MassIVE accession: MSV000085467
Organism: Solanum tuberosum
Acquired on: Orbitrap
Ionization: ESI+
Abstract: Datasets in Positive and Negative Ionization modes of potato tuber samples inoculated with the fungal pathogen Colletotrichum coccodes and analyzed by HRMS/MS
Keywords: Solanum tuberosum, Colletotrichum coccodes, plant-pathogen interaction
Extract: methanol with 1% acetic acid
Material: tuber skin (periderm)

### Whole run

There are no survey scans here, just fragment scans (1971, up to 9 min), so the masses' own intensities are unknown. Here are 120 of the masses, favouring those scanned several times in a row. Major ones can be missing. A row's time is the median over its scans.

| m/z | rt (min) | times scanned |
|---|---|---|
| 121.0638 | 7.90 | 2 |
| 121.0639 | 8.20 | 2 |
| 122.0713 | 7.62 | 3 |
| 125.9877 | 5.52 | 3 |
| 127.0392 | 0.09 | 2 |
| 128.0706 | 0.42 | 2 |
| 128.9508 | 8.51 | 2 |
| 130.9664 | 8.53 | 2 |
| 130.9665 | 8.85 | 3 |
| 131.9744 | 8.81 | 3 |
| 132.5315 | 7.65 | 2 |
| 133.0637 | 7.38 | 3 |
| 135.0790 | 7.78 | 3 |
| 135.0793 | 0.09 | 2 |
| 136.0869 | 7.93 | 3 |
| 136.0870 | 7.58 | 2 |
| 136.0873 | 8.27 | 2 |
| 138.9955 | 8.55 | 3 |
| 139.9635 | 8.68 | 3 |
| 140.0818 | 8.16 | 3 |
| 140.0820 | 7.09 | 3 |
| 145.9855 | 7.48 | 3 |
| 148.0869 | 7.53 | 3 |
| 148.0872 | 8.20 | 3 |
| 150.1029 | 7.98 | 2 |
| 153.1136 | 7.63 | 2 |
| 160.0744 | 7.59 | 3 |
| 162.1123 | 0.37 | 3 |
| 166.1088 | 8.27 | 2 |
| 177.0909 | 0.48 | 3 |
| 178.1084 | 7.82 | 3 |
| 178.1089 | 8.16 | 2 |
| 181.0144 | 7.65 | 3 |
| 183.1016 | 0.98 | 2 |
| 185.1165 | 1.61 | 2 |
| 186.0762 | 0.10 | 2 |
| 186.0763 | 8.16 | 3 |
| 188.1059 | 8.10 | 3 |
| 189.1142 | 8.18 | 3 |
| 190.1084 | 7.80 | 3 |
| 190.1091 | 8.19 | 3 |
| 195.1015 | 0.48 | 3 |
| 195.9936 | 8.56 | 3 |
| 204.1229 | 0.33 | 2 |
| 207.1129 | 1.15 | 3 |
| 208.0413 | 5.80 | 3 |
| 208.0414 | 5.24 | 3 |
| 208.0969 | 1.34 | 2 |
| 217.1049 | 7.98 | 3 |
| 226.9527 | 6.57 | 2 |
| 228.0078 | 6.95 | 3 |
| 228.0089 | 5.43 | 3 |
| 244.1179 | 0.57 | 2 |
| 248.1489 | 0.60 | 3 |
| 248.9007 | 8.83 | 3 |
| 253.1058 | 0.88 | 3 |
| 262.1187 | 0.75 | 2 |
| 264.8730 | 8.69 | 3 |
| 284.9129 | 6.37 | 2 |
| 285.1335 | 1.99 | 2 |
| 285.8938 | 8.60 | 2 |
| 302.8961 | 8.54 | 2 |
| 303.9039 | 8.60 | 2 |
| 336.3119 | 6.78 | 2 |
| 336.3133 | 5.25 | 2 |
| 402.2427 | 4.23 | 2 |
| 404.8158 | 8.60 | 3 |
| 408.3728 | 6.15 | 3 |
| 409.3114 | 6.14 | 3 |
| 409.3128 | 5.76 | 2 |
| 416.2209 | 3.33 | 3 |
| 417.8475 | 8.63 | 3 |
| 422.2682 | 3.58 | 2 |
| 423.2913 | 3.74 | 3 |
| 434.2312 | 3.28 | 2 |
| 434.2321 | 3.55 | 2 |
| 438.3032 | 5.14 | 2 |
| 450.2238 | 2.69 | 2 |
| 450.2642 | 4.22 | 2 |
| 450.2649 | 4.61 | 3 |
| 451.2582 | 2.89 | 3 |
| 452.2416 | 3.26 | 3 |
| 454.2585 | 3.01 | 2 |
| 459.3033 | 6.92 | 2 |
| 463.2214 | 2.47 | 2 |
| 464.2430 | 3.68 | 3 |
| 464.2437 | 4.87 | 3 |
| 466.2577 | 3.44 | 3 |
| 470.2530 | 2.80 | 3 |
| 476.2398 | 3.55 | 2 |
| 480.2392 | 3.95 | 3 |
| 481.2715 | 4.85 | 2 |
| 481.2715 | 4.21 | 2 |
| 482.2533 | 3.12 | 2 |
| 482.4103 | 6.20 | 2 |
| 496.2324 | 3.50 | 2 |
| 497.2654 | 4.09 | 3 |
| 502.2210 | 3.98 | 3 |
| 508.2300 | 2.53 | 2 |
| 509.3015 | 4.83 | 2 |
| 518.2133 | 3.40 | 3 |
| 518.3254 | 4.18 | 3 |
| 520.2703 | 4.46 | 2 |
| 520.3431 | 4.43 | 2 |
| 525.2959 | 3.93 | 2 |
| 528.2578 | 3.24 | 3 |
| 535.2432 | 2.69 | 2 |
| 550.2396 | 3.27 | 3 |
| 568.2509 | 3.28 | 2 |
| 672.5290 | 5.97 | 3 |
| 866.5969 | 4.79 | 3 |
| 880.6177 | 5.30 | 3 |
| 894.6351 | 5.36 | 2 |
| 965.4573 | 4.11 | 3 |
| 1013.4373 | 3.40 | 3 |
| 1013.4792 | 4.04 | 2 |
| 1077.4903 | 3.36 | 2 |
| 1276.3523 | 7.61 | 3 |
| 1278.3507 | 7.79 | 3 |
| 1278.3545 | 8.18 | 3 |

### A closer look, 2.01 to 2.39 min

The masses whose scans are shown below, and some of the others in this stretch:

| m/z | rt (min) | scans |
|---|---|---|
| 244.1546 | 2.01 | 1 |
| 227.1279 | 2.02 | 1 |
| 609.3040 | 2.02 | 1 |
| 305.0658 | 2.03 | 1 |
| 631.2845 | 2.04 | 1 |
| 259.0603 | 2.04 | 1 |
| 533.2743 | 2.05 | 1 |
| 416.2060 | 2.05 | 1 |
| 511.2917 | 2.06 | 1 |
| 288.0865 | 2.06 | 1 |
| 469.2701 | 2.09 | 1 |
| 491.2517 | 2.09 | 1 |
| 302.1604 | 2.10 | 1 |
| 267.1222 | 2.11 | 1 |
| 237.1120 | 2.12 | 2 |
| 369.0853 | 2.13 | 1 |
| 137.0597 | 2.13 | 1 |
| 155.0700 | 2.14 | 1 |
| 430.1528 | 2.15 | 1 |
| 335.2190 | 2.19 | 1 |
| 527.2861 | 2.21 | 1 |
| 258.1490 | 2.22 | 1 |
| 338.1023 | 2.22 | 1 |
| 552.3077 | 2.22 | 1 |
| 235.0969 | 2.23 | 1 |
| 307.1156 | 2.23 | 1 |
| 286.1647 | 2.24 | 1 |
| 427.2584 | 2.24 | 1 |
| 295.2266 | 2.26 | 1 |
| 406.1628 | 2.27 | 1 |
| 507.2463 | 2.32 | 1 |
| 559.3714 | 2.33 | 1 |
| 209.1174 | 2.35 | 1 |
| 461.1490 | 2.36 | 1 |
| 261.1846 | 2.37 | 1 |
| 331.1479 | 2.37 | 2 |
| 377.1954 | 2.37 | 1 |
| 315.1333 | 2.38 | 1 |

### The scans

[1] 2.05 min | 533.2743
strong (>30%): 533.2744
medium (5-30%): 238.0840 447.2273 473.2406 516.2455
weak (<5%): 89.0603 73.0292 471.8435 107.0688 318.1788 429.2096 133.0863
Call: Small ions: 89.0603 C4H9O2+, 73.0292 C3H5O2+. Ranked ion formulas (unconfirmed): C28H38N4NaO5+ 0.15. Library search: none.

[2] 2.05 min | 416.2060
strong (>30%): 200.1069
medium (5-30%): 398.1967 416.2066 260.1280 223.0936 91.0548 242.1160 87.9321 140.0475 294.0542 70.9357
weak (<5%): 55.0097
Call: Ion formula probably C23H30NO6+. Estimated probability 0.88.
Annotated peaks:
  91.0548 C7H7+
  200.1069 C13H14NO+
  260.1280 C15H18NO3+ (C8H12O3 lost)
  398.1967 C23H28NO5+ (H2O lost)
  416.2066 precursor

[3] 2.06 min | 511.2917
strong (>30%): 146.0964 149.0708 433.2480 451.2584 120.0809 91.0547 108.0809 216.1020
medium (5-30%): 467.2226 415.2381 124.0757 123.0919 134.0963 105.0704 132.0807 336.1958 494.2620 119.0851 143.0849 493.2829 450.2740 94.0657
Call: Mass differences fit H2O to 493.2829, C6H6 to 433.2480. Ranked ion formulas (unconfirmed): C28H39N4O5+ 0.58. The first would be C28H38N4O5 as [M+H]+. Under C28H39N4O5+: assigned ions: 493.2829 C28H37N4O4+, 451.2584 C27H35N2O4+, 450.2740 C27H36N3O3+, 415.2381 C27H31N2O2+, 336.1958 C22H26NO2+, 216.1020 C13H14NO2+, 149.0708 C8H9N2O+, 146.0964 C10H12N+, 143.0849 C11H11+, 134.0963 C9H12N+, 132.0807 C9H10N+, 124.0757 C7H10NO+, 123.0919 C7H11N2+, 120.0809 C8H10N+, 119.0851 C9H11+, 108.0809 C7H10N+, 105.0704 C8H9+, 94.0657 C6H8N+, 91.0547 C7H7+. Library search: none.

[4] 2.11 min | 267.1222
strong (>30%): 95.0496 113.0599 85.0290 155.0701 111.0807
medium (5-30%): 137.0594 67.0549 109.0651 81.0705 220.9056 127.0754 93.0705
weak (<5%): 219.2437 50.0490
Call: C14H19O5+; most likely C14H18O5 as [M+H]+. No structure assigned. Estimated probability 0.87.
Annotated peaks:
  67.0549 C5H7+
  81.0705 C6H9+ (C8H10O5 lost)
  85.0290 C4H5O2+ (C10H14O3 lost)
  93.0705 C7H9+ (C7H10O5 lost)
  95.0496 C6H7O+ (C8H12O4 lost)
  109.0651 C7H9O+ (C7H10O4 lost)
  111.0807 C7H11O+ (C7H8O4 lost)
  113.0599 C6H9O2+ (C8H10O3 lost)
  127.0754 C7H11O2+ (C7H8O3 lost)
  137.0594 C8H9O2+ (C6H10O3 lost)
  155.0701 C8H11O3+ (C6H8O2 lost)

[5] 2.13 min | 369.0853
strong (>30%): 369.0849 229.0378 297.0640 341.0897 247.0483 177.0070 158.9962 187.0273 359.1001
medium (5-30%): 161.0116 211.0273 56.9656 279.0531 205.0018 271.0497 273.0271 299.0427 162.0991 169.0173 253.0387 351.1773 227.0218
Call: Ranked ion formulas (unconfirmed): C16H18ClN2O6+ 0.23. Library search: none.

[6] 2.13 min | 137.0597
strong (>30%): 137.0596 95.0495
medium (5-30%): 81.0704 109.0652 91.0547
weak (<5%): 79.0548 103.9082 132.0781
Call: The ion is C8H9O2+. Estimated probability 1.00.
Annotated peaks:
  79.0548 C6H7+ (C2H2O2 lost)
  81.0704 C6H9+ (C2O2 lost)
  91.0547 C7H7+ (CH2O2 lost)
  95.0495 C6H7O+ (C2H2O lost)
  109.0652 C7H9O+ (CO lost)
  137.0596 precursor

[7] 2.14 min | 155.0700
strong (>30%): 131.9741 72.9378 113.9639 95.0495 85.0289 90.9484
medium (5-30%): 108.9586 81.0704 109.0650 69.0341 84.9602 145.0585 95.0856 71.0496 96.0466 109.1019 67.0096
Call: The ion is C8H11O3+. Some main peaks are unassigned, so the spectrum may be mixed.

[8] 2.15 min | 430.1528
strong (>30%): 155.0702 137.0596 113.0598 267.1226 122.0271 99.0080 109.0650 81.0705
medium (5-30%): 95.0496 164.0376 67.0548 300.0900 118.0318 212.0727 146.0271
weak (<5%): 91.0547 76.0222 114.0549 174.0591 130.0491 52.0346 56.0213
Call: Ion formula probably C19H28NO8S+. Estimated probability 0.76.
Annotated peaks:
  67.0548 C5H7+
  76.0222 C2H6NS+
  81.0705 C6H9+
  91.0547 C7H7+
  95.0496 C6H7O+
  99.0080 C4H3O3+
  109.0650 C7H9O+
  113.0598 C6H9O2+
  114.0549 C5H8NO2+
  118.0318 C4H8NOS+
  122.0271 C3H8NO2S+
  137.0596 C8H9O2+
  146.0271 C5H8NO2S+
  155.0702 C8H11O3+
  164.0376 C5H10NO3S+
  174.0591 C7H12NO2S+
  300.0900 C13H18NO5S+ (C6H10O3 lost)

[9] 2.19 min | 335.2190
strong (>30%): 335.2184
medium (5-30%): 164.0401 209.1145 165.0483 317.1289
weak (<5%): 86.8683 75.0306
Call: Ion formula probably C18H32NaO4+.

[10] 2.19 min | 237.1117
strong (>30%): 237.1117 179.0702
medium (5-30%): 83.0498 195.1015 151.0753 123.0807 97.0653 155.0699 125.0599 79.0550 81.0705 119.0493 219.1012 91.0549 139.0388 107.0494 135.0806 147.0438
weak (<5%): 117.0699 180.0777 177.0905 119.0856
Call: C13H17O4+; most likely C13H16O4 as [M+H]+. No structure assigned. Estimated probability 0.96. Likely class: Pyrans.
Annotated peaks:
  79.0550 C6H7+ (C7H10O4 lost)
  81.0705 C6H9+ (C7H8O4 lost)
  83.0498 C5H7O+ (C8H10O3 lost)
  91.0549 C7H7+ (C6H10O4 lost)
  97.0653 C6H9O+ (C7H8O3 lost)
  107.0494 C7H7O+ (C6H10O3 lost)
  117.0699 C9H9+ (C4H8O4 lost)
  119.0493 C8H7O+ (C5H10O3 lost)
  119.0856 C9H11+ (C4H6O4 lost)
  123.0807 C8H11O+ (C5H6O3 lost)
  125.0599 C7H9O2+ (C6H8O2 lost)
  135.0806 C9H11O+ (C4H6O3 lost)
  139.0388 C7H7O3+ (C6H10O lost)
  147.0438 C9H7O2+ (C4H10O2 lost)
  151.0753 C9H11O2+ (C4H6O2 lost)
  155.0699 C8H11O3+ (C5H6O lost)
  177.0905 C11H13O2+ (C2H4O2 lost)
  179.0702 C10H11O3+ (C3H6O lost)
  195.1015 C11H15O3+ (C2H2O lost)
  219.1012 C13H15O3+ (H2O lost)
  237.1117 precursor

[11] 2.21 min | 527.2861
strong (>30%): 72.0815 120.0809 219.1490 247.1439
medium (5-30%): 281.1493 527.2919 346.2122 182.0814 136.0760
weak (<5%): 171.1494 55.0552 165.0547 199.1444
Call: Tentatively Bilaid B, CC(C)C(NC(=O)C(N)Cc1ccccc1)C(=O)NC(C(=O)NC(Cc1ccc(O)cc1)C(=O)O)C(C)C or a related isomer (C28H38N4O6, [M+H]+). Estimated probability 0.63. Likely class: Carboxylic acids and derivatives.
Annotated peaks:
  72.0815 C4H10N+
  120.0809 C8H10N+
  136.0760 C8H10NO+
  171.1494 C9H19N2O+
  182.0814 C9H12NO3+
  219.1490 C13H19N2O+
  247.1439 C14H19N2O2+
  281.1493 C14H21N2O4+
  346.2122 C19H28N3O3+ (C9H11NO3 lost)
  527.2919 precursor

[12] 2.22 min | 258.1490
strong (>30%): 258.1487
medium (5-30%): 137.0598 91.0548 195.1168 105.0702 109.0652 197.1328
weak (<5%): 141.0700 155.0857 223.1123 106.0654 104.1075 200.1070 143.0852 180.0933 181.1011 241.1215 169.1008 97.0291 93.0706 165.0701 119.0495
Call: The ion is C16H20NO2+. Estimated probability 1.00.
Annotated peaks:
  91.0548 C7H7+ (C9H13NO2 lost)
  93.0706 C7H9+ (C9H11NO2 lost)
  97.0291 C5H5O2+ (C11H15N lost)
  104.1075 C5H14NO+ (C11H6O lost)
  105.0702 C8H9+ (C8H11NO2 lost)
  106.0654 C7H8N+ (C9H12O2 lost)
  109.0652 C7H9O+ (C9H11NO lost)
  119.0495 C8H7O+ (C8H13NO lost)
  137.0598 C8H9O2+ (C8H11N lost)
  141.0700 C11H9+ (C5H11NO2 lost)
  143.0852 C11H11+ (C5H9NO2 lost)
  155.0857 C12H11+ (C4H9NO2 lost)
  165.0701 C13H9+
  169.1008 C13H13+ (C3H7NO2 lost)
  181.1011 C14H13+ (C2H7NO2 lost)
  195.1168 C15H15+ (CH5NO2 lost)
  197.1328 C15H17+ (CH3NO2 lost)
  200.1070 C13H14NO+ (C3H6O lost)
  223.1123 C16H15O+ (H2O + NH3 lost)
  258.1487 precursor

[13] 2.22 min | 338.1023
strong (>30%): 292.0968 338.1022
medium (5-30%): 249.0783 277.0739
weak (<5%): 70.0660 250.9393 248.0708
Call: Ion formula probably C19H16NO5+. Estimated probability 0.79.
Annotated peaks:
  249.0783 C16H11NO2+•
  292.0968 C18H14NO3+ (CH2O2 lost)
  338.1022 precursor

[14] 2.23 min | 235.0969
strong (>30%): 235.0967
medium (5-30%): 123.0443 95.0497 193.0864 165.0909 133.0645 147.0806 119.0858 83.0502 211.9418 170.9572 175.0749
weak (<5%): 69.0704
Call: The ion is C13H15O4+. Estimated probability 0.98.
Annotated peaks:
  69.0704 C5H9+ (C8H6O4 lost)
  83.0502 C5H7O+ (C8H8O3 lost)
  95.0497 C6H7O+ (C7H8O3 lost)
  119.0858 C9H11+ (C4H4O4 lost)
  123.0443 C7H7O2+ (C6H8O2 lost)
  133.0645 C9H9O+ (C4H6O3 lost)
  147.0806 C10H11O+ (C3H4O3 lost)
  165.0909 C10H13O2+ (C3H2O2 lost)
  175.0749 C11H11O2+ (C2H4O2 lost)
  193.0864 C11H13O3+ (C2H2O lost)
  235.0967 precursor

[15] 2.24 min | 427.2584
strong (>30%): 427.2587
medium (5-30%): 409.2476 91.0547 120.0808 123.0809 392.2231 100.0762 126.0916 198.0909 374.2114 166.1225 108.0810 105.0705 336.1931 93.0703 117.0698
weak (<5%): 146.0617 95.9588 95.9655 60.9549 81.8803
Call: Ion formula probably C25H35N2O4+. Estimated probability 0.66.
Annotated peaks:
  91.0547 C7H7+
  93.0703 C7H9+
  100.0762 C5H10NO+
  105.0705 C8H9+
  108.0810 C7H10N+
  117.0698 C9H9+
  120.0808 C8H10N+
  123.0809 C8H11O+
  126.0916 C7H12NO+
  166.1225 C10H16NO+
  198.0909 C13H12NO+
  374.2114 C25H28NO2+ (2 H2O + NH3 lost)
  392.2231 C25H30NO3+ (H2O + NH3 lost)
  409.2476 C25H33N2O3+ (H2O lost)
  427.2587 precursor

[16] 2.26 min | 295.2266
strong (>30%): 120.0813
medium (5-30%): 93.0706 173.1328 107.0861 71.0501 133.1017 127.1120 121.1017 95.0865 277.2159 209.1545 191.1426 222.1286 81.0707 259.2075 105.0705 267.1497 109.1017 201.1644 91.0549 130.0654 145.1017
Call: Mass differences fit H2O to 277.2159. Small ions: 133.1017 C10H13+, 121.1017 C9H13+, 109.1017 C8H13+, 107.0861 C8H11+, 105.0705 C8H9+, 95.0865 C7H11+, 93.0706 C7H9+, 91.0549 C7H7+, 81.0707 C6H9+, 71.0501 C4H7O+. No confident formula. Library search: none.

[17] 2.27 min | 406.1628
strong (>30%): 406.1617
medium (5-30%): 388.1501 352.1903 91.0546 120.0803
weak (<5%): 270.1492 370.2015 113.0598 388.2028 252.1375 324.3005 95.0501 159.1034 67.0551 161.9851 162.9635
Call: Ion formula probably C22H25NNaO5+.

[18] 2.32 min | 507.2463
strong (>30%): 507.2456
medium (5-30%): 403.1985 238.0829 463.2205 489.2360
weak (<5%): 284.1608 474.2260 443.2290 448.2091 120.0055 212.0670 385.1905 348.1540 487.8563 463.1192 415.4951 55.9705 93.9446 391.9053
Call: Ion formula probably C27H36N2NaO6+. This ion alone may not settle the call. Estimated probability 0.82.
Annotated peaks:
  120.0055 C4H3NNaO2+
  403.1985 C23H28N2NaO3+ (C4H8O3 lost)
  448.2091 C25H31NNaO5+ (C2H5NO lost)
  463.2205 C25H32N2NaO5+ (C2H4O lost)
  489.2360 C27H34N2NaO5+ (H2O lost)
  507.2456 precursor

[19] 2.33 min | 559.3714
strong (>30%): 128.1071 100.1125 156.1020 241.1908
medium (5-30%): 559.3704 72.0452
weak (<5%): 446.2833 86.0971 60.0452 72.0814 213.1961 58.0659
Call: Small ions: 100.1125 C6H14N+, 72.0452 C3H6NO+. Ranked ion formulas (unconfirmed): C32H51N2O6+ 0.08. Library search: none.

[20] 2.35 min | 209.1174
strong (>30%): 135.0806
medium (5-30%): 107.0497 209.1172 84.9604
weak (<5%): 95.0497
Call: The ion is C12H17O3+. This scan alone may not settle the call. Estimated probability 0.95.
Annotated peaks:
  107.0497 C7H7O+ (C5H10O2 lost)
  135.0806 C9H11O+ (C3H6O2 lost)
  209.1172 precursor

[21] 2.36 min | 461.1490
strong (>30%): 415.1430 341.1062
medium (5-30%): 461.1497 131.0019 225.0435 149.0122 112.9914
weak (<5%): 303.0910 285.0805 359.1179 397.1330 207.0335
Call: Mass differences fit CH2O2 to 415.1430. Ranked ion formulas (unconfirmed): C21H25N4O6S+ 0.26. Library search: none.

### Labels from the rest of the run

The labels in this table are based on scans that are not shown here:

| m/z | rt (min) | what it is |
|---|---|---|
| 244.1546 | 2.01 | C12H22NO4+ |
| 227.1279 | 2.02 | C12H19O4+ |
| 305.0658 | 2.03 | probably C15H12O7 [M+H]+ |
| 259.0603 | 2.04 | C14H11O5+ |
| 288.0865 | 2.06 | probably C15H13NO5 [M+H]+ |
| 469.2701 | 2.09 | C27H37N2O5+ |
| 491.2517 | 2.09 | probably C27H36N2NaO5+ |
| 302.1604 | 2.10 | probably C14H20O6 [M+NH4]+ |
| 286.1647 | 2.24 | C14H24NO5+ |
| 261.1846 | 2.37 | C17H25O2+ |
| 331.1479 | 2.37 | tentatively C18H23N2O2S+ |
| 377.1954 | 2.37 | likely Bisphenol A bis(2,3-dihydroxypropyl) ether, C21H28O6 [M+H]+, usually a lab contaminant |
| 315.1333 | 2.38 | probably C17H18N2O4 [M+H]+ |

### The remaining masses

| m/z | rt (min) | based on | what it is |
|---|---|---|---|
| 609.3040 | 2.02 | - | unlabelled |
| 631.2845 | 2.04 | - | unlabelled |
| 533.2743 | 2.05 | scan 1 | unlabelled |
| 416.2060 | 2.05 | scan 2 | tentatively C23H30NO6+ |
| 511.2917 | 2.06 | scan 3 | unlabelled |
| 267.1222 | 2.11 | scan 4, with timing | probably [M+H-H2O]+ of the molecule that gives 302.1604 (C14H20O6) |
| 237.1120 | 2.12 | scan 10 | probably C13H16O4 [M+H]+ |
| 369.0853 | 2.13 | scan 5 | unlabelled |
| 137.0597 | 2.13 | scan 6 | C8H9O2+ |
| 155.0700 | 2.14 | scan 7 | probably C8H11O3+ (the spectrum may be mixed) |
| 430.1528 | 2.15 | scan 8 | tentatively C19H28NO8S+ |
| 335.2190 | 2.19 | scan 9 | tentatively C18H32NaO4+ |
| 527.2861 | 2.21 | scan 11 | tentatively Bilaid B or an isomer, C28H38N4O6 [M+H]+ |
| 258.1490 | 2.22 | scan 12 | C16H20NO2+ |
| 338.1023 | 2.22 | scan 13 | tentatively C19H16NO5+ |
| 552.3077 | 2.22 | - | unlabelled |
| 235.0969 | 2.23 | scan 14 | C13H15O4+ |
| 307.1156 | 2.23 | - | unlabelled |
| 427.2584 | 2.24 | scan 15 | tentatively C25H35N2O4+ |
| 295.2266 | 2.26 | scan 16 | unlabelled |
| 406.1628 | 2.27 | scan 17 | tentatively C22H25NNaO5+ |
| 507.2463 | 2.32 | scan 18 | tentatively C27H36N2NaO6+ |
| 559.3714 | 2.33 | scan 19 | unlabelled |
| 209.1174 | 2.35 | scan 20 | probably C12H17O3+ |
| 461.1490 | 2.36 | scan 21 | unlabelled |

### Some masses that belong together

- At 2.10 min, 2 masses probably come from one molecule, C14H20O6: 302.1604 [M+NH4]+ and 267.1222 [M+H-H2O]+.